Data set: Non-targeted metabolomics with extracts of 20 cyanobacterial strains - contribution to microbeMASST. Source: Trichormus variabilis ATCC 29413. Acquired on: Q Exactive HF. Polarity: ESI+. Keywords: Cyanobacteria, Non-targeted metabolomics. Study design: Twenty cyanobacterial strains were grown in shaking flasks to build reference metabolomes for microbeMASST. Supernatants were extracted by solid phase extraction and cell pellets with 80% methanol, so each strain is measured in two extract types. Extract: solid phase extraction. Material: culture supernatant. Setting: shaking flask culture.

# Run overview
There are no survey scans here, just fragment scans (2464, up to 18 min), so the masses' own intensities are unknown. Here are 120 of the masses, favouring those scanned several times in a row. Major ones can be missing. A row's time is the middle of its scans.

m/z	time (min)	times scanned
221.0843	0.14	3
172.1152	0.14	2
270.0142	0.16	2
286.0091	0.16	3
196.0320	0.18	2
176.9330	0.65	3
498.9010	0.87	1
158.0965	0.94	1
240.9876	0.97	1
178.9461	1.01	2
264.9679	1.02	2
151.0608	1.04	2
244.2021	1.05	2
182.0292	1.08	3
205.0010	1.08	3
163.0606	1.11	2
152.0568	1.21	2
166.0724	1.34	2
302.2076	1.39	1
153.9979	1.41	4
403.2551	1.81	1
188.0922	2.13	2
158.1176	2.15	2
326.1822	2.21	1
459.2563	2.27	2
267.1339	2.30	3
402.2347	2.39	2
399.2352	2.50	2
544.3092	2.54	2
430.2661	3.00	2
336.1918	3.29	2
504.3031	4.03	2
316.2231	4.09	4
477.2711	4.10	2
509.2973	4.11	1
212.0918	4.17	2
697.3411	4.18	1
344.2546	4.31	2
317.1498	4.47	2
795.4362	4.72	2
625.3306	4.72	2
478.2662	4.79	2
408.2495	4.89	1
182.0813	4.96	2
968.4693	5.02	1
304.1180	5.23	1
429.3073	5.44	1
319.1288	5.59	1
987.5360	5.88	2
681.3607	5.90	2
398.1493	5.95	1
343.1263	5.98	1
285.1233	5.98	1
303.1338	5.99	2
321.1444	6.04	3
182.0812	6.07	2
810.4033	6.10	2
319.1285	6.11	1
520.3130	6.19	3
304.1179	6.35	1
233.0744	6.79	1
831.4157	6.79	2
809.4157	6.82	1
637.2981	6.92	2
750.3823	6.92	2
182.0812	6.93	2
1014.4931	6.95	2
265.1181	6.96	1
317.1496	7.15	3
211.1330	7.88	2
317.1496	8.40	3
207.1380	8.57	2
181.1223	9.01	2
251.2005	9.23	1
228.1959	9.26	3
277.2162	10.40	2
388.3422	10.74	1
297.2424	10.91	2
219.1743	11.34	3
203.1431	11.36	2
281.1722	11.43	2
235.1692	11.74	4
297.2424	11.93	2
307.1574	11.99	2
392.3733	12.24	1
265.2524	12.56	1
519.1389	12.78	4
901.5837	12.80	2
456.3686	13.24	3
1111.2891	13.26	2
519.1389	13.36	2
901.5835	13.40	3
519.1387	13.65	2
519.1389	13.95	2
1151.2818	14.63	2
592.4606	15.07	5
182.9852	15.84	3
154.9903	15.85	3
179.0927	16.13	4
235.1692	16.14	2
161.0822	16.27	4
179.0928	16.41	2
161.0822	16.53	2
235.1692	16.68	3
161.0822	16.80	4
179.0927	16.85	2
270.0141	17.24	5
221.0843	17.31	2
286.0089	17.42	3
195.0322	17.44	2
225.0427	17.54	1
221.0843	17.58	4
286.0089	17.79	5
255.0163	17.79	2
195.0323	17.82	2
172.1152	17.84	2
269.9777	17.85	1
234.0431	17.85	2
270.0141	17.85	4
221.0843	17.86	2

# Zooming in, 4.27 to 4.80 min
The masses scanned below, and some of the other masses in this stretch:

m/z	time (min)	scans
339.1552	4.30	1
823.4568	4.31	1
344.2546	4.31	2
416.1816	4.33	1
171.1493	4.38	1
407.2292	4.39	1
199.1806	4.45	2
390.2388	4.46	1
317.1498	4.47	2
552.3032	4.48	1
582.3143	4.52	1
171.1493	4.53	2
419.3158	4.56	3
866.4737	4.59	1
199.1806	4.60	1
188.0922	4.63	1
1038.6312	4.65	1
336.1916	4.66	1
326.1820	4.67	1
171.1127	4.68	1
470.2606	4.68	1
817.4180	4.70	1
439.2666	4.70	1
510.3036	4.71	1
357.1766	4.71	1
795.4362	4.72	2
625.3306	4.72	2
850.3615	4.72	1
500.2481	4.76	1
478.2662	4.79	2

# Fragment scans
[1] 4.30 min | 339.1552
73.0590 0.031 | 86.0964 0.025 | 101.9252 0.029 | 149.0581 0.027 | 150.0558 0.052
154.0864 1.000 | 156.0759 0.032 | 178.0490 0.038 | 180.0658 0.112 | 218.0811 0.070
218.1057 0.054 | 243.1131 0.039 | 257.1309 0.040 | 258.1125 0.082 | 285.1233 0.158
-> Best ion formula, uncertain: C16H23N2O6+.
Assigned peaks:
  150.0558 C8H8NO2+
  154.0864 C8H12NO2+
  180.0658 C9H10NO3+
  218.0811 C12H12NO3+
  258.1125 C15H16NO3+
  285.1233 C16H17N2O3+

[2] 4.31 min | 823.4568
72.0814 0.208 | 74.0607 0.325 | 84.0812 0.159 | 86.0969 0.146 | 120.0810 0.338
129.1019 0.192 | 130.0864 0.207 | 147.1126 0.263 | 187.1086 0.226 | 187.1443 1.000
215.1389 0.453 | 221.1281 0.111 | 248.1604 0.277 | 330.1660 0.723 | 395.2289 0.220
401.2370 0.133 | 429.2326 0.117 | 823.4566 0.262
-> Low-mass fragments fit 130.0864 C6H12NO2+, 120.0810 C8H10N+, 86.0969 C5H12N+, 84.0812 C5H10N+, 74.0607 C3H8NO+, 72.0814 C4H10N+.

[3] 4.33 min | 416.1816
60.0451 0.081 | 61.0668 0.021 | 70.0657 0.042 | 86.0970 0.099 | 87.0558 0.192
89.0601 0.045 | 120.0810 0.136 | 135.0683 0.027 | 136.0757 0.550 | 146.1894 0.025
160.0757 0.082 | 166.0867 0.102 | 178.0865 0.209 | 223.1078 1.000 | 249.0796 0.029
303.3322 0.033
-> [M+H]+ of C21H25N3O6; probably Ser-Tyr-Phe, NC(CO)C(=O)NC(Cc1ccc(O)cc1)C(=O)NC(Cc1ccccc1)C(=O)O or a near isomer.
Assigned peaks:
  60.0451 C2H6NO+
  70.0657 C4H8N+
  86.0970 C5H12N+
  87.0558 C3H7N2O+
  120.0810 C8H10N+
  136.0757 C8H10NO+
  160.0757 C10H10NO+
  166.0867 C9H12NO2+
  178.0865 C10H12NO2+
  223.1078 C11H15N2O3+

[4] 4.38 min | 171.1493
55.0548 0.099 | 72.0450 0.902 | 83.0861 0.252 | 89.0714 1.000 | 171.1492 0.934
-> C9H19N2O+; most likely C9H18N2O as [M+H]+. No structure assigned.
Assigned peaks:
  55.0548 C4H7+
  72.0450 C3H6NO+
  83.0861 C6H11+
  89.0714 C3H9N2O+
  171.1492 C9H19N2O+ (precursor)
Possible structures for C9H18N2O [M+H]+ (probability):
  3-Cyclohexyl-1,1-dimethylurea, CN(C)C(=O)NC1CCCCC1 0.28
  not listed 0.72

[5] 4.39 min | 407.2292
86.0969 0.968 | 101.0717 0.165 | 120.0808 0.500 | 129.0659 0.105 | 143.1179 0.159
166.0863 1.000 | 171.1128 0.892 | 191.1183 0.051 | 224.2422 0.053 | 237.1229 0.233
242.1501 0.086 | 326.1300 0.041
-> C20H31N4O5+; most likely C20H30N4O5 as [M+H]+. No structure assigned. Class: Polypeptides. This scan alone may not settle the call.
Assigned peaks:
  86.0969 C5H12N+
  101.0717 C4H9N2O+
  120.0808 C8H10N+
  129.0659 C5H9N2O2+
  143.1179 C7H15N2O+
  166.0863 C9H12NO2+
  171.1128 C8H15N2O2+
  191.1183 C11H15N2O+
  242.1501 C11H20N3O3+

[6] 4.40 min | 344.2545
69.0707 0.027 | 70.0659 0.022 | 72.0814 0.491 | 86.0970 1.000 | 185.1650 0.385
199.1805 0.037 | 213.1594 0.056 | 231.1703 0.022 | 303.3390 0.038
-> C17H34N3O4+; most likely C17H33N3O4 as [M+H]+. No structure assigned. Class: Polypeptides.
Assigned peaks:
  72.0814 C4H10N+
  86.0970 C5H12N+
  185.1650 C10H21N2O+
  213.1594 C11H21N2O2+
Possible structures for C17H33N3O4 [M+H]+ (probability):
  Val-Ile-Ile, CCC(C)C(NC(=O)C(NC(=O)C(N)C(C)C)C(C)CC)C(=O)O 0.06
  Val-Ile-Leu, CCC(C)C(NC(=O)C(N)C(C)C)C(=O)NC(CC(C)C)C(=O)O 0.04
  Val-Leu-Ile, CCC(C)C(NC(=O)C(CC(C)C)NC(=O)C(N)C(C)C)C(=O)O 0.03
  not listed 0.87

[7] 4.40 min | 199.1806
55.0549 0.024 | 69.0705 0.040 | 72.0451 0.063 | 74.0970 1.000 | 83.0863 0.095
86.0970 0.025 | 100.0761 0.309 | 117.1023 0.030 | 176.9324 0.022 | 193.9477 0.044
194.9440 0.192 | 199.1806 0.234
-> C11H23N2O+; most likely C11H22N2O as [M+H]+. No structure assigned. Class: Organic carbonic acids and derivatives.
Assigned peaks:
  69.0705 C5H9+
  72.0451 C3H6NO+
  74.0970 C4H12N+
  83.0863 C6H11+
  100.0761 C5H10NO+
  199.1806 C11H23N2O+ (precursor)
Possible structures for C11H22N2O [M+H]+ (probability):
  3-cyclohexyl-1,1-diethylurea, CCN(CC)C(=O)NC1CCCCC1 0.20
  not listed 0.80

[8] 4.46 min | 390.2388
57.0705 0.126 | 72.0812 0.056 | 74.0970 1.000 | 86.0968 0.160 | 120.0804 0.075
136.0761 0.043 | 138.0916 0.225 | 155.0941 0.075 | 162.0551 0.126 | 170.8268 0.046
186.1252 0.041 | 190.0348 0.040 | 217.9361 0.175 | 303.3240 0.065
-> Formula candidates: C21H32N3O4+ 0.73. Top candidate: [M+H]+ of C21H31N3O4. Under C21H32N3O4+: assigned product ions: 162.0551 C9H8NO2+, 138.0916 C8H12NO+, 136.0761 C8H10NO+, 120.0804 C8H10N+, 86.0968 C5H12N+, 74.0970 C4H12N+, 72.0812 C4H10N+, 57.0705 C4H9+.

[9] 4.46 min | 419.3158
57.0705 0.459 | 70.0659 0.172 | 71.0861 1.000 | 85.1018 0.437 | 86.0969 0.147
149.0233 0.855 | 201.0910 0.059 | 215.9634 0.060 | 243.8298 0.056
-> Level 4: C26H42O4 | [M+H]+.
Assigned peaks:
  57.0705 C4H9+
  71.0861 C5H11+
  85.1018 C6H13+
  149.0233 C8H5O3+
  201.0910 C13H13O2+

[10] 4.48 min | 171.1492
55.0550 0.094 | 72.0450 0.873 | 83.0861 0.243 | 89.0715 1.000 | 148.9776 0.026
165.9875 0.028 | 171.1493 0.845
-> C9H19N2O+; most likely C9H18N2O as [M+H]+. No structure assigned.
Assigned peaks:
  55.0550 C4H7+
  72.0450 C3H6NO+
  83.0861 C6H11+
  89.0715 C3H9N2O+
  171.1493 C9H19N2O+ (precursor)
Possible structures for C9H18N2O [M+H]+ (probability):
  3-Cyclohexyl-1,1-dimethylurea, CN(C)C(=O)NC1CCCCC1 0.28
  not listed 0.72

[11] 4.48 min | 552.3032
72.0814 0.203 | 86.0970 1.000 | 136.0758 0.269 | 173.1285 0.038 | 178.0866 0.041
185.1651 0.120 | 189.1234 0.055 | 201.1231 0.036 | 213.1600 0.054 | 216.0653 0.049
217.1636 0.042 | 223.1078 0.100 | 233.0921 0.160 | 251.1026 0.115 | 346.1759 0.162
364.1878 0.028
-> Low-mass fragments fit 136.0758 C8H10NO+, 86.0970 C5H12N+, 72.0814 C4H10N+.

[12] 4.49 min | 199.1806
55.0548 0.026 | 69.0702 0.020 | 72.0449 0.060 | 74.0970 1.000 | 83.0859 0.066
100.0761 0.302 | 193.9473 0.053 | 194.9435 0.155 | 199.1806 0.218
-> C11H23N2O+; most likely C11H22N2O as [M+H]+. No structure assigned. Class: Organic carbonic acids and derivatives.
Assigned peaks:
  72.0449 C3H6NO+
  74.0970 C4H12N+
  83.0859 C6H11+
  100.0761 C5H10NO+
  199.1806 C11H23N2O+ (precursor)
Possible structures for C11H22N2O [M+H]+ (probability):
  3-cyclohexyl-1,1-diethylurea, CCN(CC)C(=O)NC1CCCCC1 0.20
  not listed 0.80

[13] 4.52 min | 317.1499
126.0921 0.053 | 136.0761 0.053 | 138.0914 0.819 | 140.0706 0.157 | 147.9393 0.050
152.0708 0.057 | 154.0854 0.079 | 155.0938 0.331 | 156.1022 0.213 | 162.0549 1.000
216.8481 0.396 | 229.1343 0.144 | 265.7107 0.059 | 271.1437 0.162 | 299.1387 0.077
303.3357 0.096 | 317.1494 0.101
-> The ion is C17H21N2O4+.
Assigned peaks:
  126.0921 C7H12NO+
  136.0761 C8H10NO+
  138.0914 C8H12NO+
  140.0706 C7H10NO2+
  152.0708 C8H10NO2+
  156.1022 C8H14NO2+
  162.0549 C9H8NO2+
  229.1343 C14H17N2O+
  317.1494 C17H21N2O4+ (precursor)

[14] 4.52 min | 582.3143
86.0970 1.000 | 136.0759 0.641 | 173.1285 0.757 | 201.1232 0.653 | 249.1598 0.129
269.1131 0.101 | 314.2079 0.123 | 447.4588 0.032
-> Low-mass fragments fit 173.1285 C8H17N2O2+, 136.0759 C8H10NO+, 86.0970 C5H12N+.

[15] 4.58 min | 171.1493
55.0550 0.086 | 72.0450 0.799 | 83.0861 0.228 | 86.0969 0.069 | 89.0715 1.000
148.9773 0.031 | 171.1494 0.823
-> C9H19N2O+; most likely C9H18N2O as [M+H]+. No structure assigned.
Assigned peaks:
  55.0550 C4H7+
  72.0450 C3H6NO+
  83.0861 C6H11+
  86.0969 C5H12N+
  89.0715 C3H9N2O+
  171.1494 C9H19N2O+ (precursor)
Possible structures for C9H18N2O [M+H]+ (probability):
  3-Cyclohexyl-1,1-dimethylurea, CN(C)C(=O)NC1CCCCC1 0.28
  not listed 0.72

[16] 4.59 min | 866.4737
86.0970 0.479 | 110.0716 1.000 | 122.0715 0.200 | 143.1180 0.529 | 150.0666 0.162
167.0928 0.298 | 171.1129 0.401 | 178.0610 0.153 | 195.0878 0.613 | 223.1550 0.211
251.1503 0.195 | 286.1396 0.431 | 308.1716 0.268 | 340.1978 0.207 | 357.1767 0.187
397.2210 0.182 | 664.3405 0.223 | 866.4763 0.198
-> Low-mass fragments fit 171.1129 C8H15N2O2+, 167.0928 C7H11N4O+, 143.1180 C7H15N2O+, 122.0715 C6H8N3+, 110.0716 C5H8N3+, 86.0970 C5H12N+.

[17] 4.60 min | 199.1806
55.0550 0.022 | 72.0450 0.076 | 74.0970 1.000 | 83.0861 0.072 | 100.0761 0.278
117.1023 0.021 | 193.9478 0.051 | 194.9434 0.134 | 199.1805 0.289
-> C11H23N2O+; most likely C11H22N2O as [M+H]+. No structure assigned. Class: Organic carbonic acids and derivatives.
Assigned peaks:
  72.0450 C3H6NO+
  74.0970 C4H12N+
  83.0861 C6H11+
  100.0761 C5H10NO+
  199.1805 C11H23N2O+ (precursor)
Possible structures for C11H22N2O [M+H]+ (probability):
  3-cyclohexyl-1,1-diethylurea, CCN(CC)C(=O)NC1CCCCC1 0.20
  not listed 0.80

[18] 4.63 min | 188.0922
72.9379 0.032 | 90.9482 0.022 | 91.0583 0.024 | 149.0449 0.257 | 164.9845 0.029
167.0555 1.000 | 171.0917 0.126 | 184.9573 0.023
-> Reads as siloxane background ion.

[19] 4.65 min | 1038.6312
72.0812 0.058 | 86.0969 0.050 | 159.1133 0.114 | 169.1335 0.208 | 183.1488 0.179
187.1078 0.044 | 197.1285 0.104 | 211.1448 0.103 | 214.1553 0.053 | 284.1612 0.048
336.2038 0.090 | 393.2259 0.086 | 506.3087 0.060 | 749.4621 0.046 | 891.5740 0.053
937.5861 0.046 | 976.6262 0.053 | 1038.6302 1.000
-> Low-mass fragments fit 169.1335 C9H17N2O+, 159.1133 C7H15N2O2+, 86.0969 C5H12N+, 72.0812 C4H10N+.

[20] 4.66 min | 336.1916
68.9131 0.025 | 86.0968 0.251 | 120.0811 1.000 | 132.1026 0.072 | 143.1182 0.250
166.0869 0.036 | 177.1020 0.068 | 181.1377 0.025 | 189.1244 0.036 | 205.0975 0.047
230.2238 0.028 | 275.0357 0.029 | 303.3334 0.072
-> Tentatively Gly-Leu-Phe, CC(C)CC(NC(=O)CN)C(=O)NC(Cc1ccccc1)C(=O)O or a related isomer (C17H25N3O4, [M+H]+).
Assigned peaks:
  86.0968 C5H12N+
  120.0811 C8H10N+
  132.1026 C6H14NO2+
  143.1182 C7H15N2O+
  177.1020 C10H13N2O+
  205.0975 C11H13N2O2+
Possible structures for C17H25N3O4 [M+H]+ (probability):
  Gly-Leu-Phe, CC(C)CC(NC(=O)CN)C(=O)NC(Cc1ccccc1)C(=O)O 0.29
  Gly-Phe-Leu, CC(C)CC(NC(=O)C(Cc1ccccc1)NC(=O)CN)C(=O)O 0.05
  Gly-Phe-Ile, CCC(C)C(NC(=O)C(Cc1ccccc1)NC(=O)CN)C(=O)O 0.05
  Gly-Ile-Phe, CCC(C)C(NC(=O)CN)C(=O)NC(Cc1ccccc1)C(=O)O 0.05
  not listed 0.56

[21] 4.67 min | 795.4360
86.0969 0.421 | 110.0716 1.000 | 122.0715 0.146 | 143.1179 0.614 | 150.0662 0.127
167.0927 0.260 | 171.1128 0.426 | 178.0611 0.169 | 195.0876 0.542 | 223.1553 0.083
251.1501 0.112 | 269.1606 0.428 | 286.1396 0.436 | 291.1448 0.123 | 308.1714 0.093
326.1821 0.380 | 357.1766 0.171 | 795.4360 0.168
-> Low-mass fragments fit 171.1128 C8H15N2O2+, 167.0927 C7H11N4O+, 150.0662 C7H8N3O+, 143.1179 C7H15N2O+, 122.0715 C6H8N3+, 110.0716 C5H8N3+, 86.0969 C5H12N+.

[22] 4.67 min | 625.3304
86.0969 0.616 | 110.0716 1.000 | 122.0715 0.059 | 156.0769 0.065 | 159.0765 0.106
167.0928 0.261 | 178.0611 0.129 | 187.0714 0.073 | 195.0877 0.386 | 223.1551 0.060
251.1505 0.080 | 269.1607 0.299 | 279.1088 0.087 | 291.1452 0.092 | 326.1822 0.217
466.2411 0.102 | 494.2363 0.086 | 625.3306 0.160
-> C27H45N8O9+; most likely C27H44N8O9 as [M+H]+. No structure assigned. Class: Polypeptides.
Assigned peaks:
  86.0969 C5H12N+
  110.0716 C5H8N3+
  122.0715 C6H8N3+
  156.0769 C6H10N3O2+
  159.0765 C6H11N2O3+
  178.0611 C8H8N3O2+
  187.0714 C7H11N2O4+
  466.2411 C20H32N7O6+
  494.2363 C21H32N7O7+
  625.3306 C27H45N8O9+ (precursor)

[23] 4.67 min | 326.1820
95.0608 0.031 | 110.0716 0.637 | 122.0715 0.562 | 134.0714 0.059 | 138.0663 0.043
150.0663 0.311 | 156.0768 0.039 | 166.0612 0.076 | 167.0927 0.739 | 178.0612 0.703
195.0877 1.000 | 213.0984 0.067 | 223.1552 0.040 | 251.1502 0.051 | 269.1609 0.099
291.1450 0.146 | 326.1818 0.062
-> C14H24N5O4+; most likely C14H23N5O4 as [M+H]+. No structure assigned. Class: Polypeptides.
Assigned peaks:
  110.0716 C5H8N3+
  122.0715 C6H8N3+
  134.0714 C7H8N3+
  138.0663 C6H8N3O+
  150.0663 C7H8N3O+
  166.0612 C7H8N3O2+
  167.0927 C7H11N4O+
  178.0612 C8H8N3O2+
  195.0877 C8H11N4O2+
  213.0984 C8H13N4O3+
  251.1502 C12H19N4O2+
  269.1609 C12H21N4O3+
  291.1450 C14H19N4O3+
  326.1818 C14H24N5O4+ (precursor)

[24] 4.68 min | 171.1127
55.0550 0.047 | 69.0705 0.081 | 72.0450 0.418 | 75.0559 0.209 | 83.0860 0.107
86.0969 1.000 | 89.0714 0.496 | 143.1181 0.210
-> The ion is C8H15N2O2+.
Assigned peaks:
  55.0550 C4H7+
  69.0705 C5H9+
  72.0450 C3H6NO+
  75.0559 C2H7N2O+
  83.0860 C6H11+
  86.0969 C5H12N+
  89.0714 C3H9N2O+
  143.1181 C7H15N2O+

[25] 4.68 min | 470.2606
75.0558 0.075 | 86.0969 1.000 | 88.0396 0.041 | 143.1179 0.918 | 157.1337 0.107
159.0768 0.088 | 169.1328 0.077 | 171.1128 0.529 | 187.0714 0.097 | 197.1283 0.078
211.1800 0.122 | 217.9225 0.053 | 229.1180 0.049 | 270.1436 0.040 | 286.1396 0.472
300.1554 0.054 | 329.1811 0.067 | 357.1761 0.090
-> C21H36N5O7+; most likely C21H35N5O7 as [M+H]+. No structure assigned. Class: Carboxylic acids and derivatives.
Assigned peaks:
  75.0558 C2H7N2O+
  86.0969 C5H12N+
  88.0396 C3H6NO2+
  143.1179 C7H15N2O+
  157.1337 C8H17N2O+
  159.0768 C6H11N2O3+
  171.1128 C8H15N2O2+
  187.0714 C7H11N2O4+
  197.1283 C10H17N2O2+
  229.1180 C10H17N2O4+
  286.1396 C12H20N3O5+
  300.1554 C13H22N3O5+

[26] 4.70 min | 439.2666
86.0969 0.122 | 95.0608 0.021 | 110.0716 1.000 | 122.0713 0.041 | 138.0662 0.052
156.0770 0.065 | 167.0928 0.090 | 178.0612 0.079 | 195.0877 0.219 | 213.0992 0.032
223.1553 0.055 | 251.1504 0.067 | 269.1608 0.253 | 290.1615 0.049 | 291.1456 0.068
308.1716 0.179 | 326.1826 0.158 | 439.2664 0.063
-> C20H35N6O5+; most likely C20H34N6O5 as [M+H]+. No structure assigned. Class: Polypeptides.
Assigned peaks:
  86.0969 C5H12N+
  110.0716 C5H8N3+
  122.0713 C6H8N3+
  138.0662 C6H8N3O+
  156.0770 C6H10N3O2+
  178.0612 C8H8N3O2+
  195.0877 C8H11N4O2+
  251.1504 C12H19N4O2+
  269.1608 C12H21N4O3+
  290.1615 C14H20N5O2+
  291.1456 C14H19N4O3+
  308.1716 C14H22N5O3+
  326.1826 C14H24N5O4+
  439.2664 C20H35N6O5+ (precursor)

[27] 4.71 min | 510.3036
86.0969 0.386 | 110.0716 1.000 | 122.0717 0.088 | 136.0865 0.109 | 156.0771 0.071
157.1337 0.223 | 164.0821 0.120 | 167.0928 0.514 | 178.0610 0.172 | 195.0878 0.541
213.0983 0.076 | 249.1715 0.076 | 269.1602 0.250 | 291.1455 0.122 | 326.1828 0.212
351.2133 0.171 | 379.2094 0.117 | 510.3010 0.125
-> C23H40N7O6+; most likely C23H39N7O6 as [M+H]+. No structure assigned. Class: Polypeptides.
Assigned peaks:
  86.0969 C5H12N+
  110.0716 C5H8N3+
  122.0717 C6H8N3+
  136.0865 C7H10N3+
  156.0771 C6H10N3O2+
  157.1337 C8H17N2O+
  164.0821 C8H10N3O+
  178.0610 C8H8N3O2+
  213.0983 C8H13N4O3+
  249.1715 C13H21N4O+
  269.1602 C10H19N7O2+•
  291.1455 C14H19N4O3+
  326.1828 C14H24N5O4+
  379.2094 C17H27N6O4+
  510.3010 C23H40N7O6+ (precursor)

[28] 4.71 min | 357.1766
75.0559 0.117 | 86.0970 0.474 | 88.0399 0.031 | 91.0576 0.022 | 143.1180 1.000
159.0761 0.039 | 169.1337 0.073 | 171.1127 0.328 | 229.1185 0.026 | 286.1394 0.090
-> C15H25N4O6+; most likely C15H24N4O6 as [M+H]+. No structure assigned.
Assigned peaks:
  75.0559 C2H7N2O+
  86.0970 C5H12N+
  143.1180 C7H15N2O+
  169.1337 C9H17N2O+
  171.1127 C8H15N2O2+

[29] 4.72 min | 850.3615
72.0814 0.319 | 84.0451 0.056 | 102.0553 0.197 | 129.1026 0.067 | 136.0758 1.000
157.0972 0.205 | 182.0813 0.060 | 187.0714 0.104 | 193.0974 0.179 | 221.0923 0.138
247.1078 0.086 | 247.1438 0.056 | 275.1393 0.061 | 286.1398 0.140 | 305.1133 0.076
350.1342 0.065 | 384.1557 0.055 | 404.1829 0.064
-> Best ion formula, uncertain: C41H52N7O13+.
Assigned peaks:
  72.0814 C4H10N+
  84.0451 C4H6NO+
  102.0553 C4H8NO2+
  129.1026 C6H13N2O+
  136.0758 C8H10NO+
  157.0972 C7H13N2O2+
  182.0813 C9H12NO3+
  187.0714 C7H11N2O4+
  193.0974 C10H13N2O2+
  221.0923 C11H13N2O3+
  247.1078 C13H15N2O3+
  275.1393 C15H19N2O3+
  286.1398 C12H20N3O5+
  305.1133 C15H17N2O5+
  384.1557 C20H22N3O5+
Possible structures for C41H51N7O13 [M+H]+ (probability):
  CC(NC(=O)C(Cc1ccc(O)cc1)NC(=O)CNC(=O)C(N)Cc1ccc(O)cc1)C(=O)NC(C(=O)NC(CC(=O)O)C(=O)NC(Cc1ccc(O)cc1)C(=O)O)C(C)C 0.07
  CC(O)C(NC(=O)C(Cc1ccc(O)cc1)NC(=O)C1CCCN1C(=O)C(Cc1ccc(O)cc1)NC(=O)C(CO)NC(=O)C(Cc1ccc(O)cc1)NC(=O)CN)C(=O)O 0.06
  CC(NC(=O)C(Cc1ccc(O)cc1)NC(=O)C(NC(=O)CNC(=O)C(Cc1ccc(O)cc1)NC(=O)C(Cc1ccccc1)NC(=O)C(N)CCC(=O)O)C(C)O)C(=O)O 0.05
  CC(NC(=O)C(Cc1ccc(O)cc1)NC(=O)C(Cc1ccccc1)NC(=O)C(N)CCC(=O)O)C(=O)NC(C(=O)NC(Cc1ccc(O)cc1)C(=O)NCC(=O)O)C(C)O 0.05
  CC(O)C(NC(=O)C(Cc1ccc(O)cc1)NC(=O)C1CCCN1C(=O)C(CO)NC(=O)CNC(=O)C(Cc1ccc(O)cc1)NC(=O)C(N)Cc1ccc(O)cc1)C(=O)O 0.04
  not listed 0.73

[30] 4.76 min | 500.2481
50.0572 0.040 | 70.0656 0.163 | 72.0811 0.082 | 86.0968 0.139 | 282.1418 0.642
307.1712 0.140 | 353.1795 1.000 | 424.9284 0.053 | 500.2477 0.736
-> C23H35N5NaO6+; most likely C23H35N5O6 as [M+Na]+. No structure assigned. Class: Polypeptides. This ion alone may not settle the call.
Assigned peaks:
  70.0656 C4H8N+
  72.0811 C4H10N+
  86.0968 C5H12N+
  282.1418 C8H20N5O6+
  353.1795 C14H26N4NaO5+
  500.2477 C23H35N5NaO6+ (precursor)

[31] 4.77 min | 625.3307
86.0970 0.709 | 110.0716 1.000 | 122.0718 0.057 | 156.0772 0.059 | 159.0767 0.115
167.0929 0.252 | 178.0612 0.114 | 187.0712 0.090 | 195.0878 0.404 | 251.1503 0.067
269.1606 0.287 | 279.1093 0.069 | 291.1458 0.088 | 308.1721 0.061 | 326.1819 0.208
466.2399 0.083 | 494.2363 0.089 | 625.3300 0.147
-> C27H45N8O9+; most likely C27H44N8O9 as [M+H]+. No structure assigned. Class: Polypeptides.
Assigned peaks:
  86.0970 C5H12N+
  110.0716 C5H8N3+
  122.0718 C6H8N3+
  156.0772 C6H10N3O2+
  159.0767 C6H11N2O3+
  167.0929 C7H11N4O+
  178.0612 C8H8N3O2+
  187.0712 C7H11N2O4+
  279.1093 C12H15N4O4+
  291.1458 C14H19N4O3+
  326.1819 C13H28NO8+
  494.2363 C21H32N7O7+
  625.3300 C27H45N8O9+ (precursor)

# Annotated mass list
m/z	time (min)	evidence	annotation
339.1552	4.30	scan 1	tentatively C16H23N2O6+
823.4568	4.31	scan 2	no label
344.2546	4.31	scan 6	probably C17H33N3O4 [M+H]+
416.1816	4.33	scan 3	likely Ser-Tyr-Phe or an isomer, C21H25N3O6 [M+H]+
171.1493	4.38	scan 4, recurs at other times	probably C9H18N2O [M+H]+ (perhaps background, or a peak's tail)
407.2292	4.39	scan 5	probably C20H30N4O5 [M+H]+
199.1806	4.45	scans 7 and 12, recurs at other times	probably C11H22N2O [M+H]+ (perhaps background, or a peak's tail)
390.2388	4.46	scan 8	no label
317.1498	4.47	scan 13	C17H21N2O4+
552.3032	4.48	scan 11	no label
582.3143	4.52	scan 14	no label
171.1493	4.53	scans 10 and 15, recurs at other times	probably C9H18N2O [M+H]+ (perhaps background, or a peak's tail)
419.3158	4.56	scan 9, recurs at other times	probably C26H42O4 [M+H]+ (perhaps background, or a peak's tail)
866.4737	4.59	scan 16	no label
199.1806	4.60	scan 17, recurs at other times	probably C11H22N2O [M+H]+ (perhaps background, or a peak's tail)
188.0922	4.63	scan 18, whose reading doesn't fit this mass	no label
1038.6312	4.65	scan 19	no label
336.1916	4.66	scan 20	tentatively Gly-Leu-Phe or an isomer, C17H25N3O4 [M+H]+
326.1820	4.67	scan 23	probably C14H23N5O4 [M+H]+
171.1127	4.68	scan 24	C8H15N2O2+
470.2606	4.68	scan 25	probably C21H35N5O7 [M+H]+
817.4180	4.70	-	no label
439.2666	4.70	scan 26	probably C20H34N6O5 [M+H]+
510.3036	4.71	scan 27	probably C23H39N7O6 [M+H]+
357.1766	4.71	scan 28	probably C15H24N4O6 [M+H]+
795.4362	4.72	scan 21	no label
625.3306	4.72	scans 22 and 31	probably C27H44N8O9 [M+H]+
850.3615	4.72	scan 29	tentatively C41H52N7O13+
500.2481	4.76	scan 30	probably C23H35N5O6 [M+Na]+
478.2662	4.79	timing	probably [M+H]+ of the molecule that gives 500.2481 (C23H35N5O6)

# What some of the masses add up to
- At 4.76 min, 2 masses probably come from one molecule, C23H35N5O6: 500.2481 [M+Na]+ and 478.2662 [M+H]+.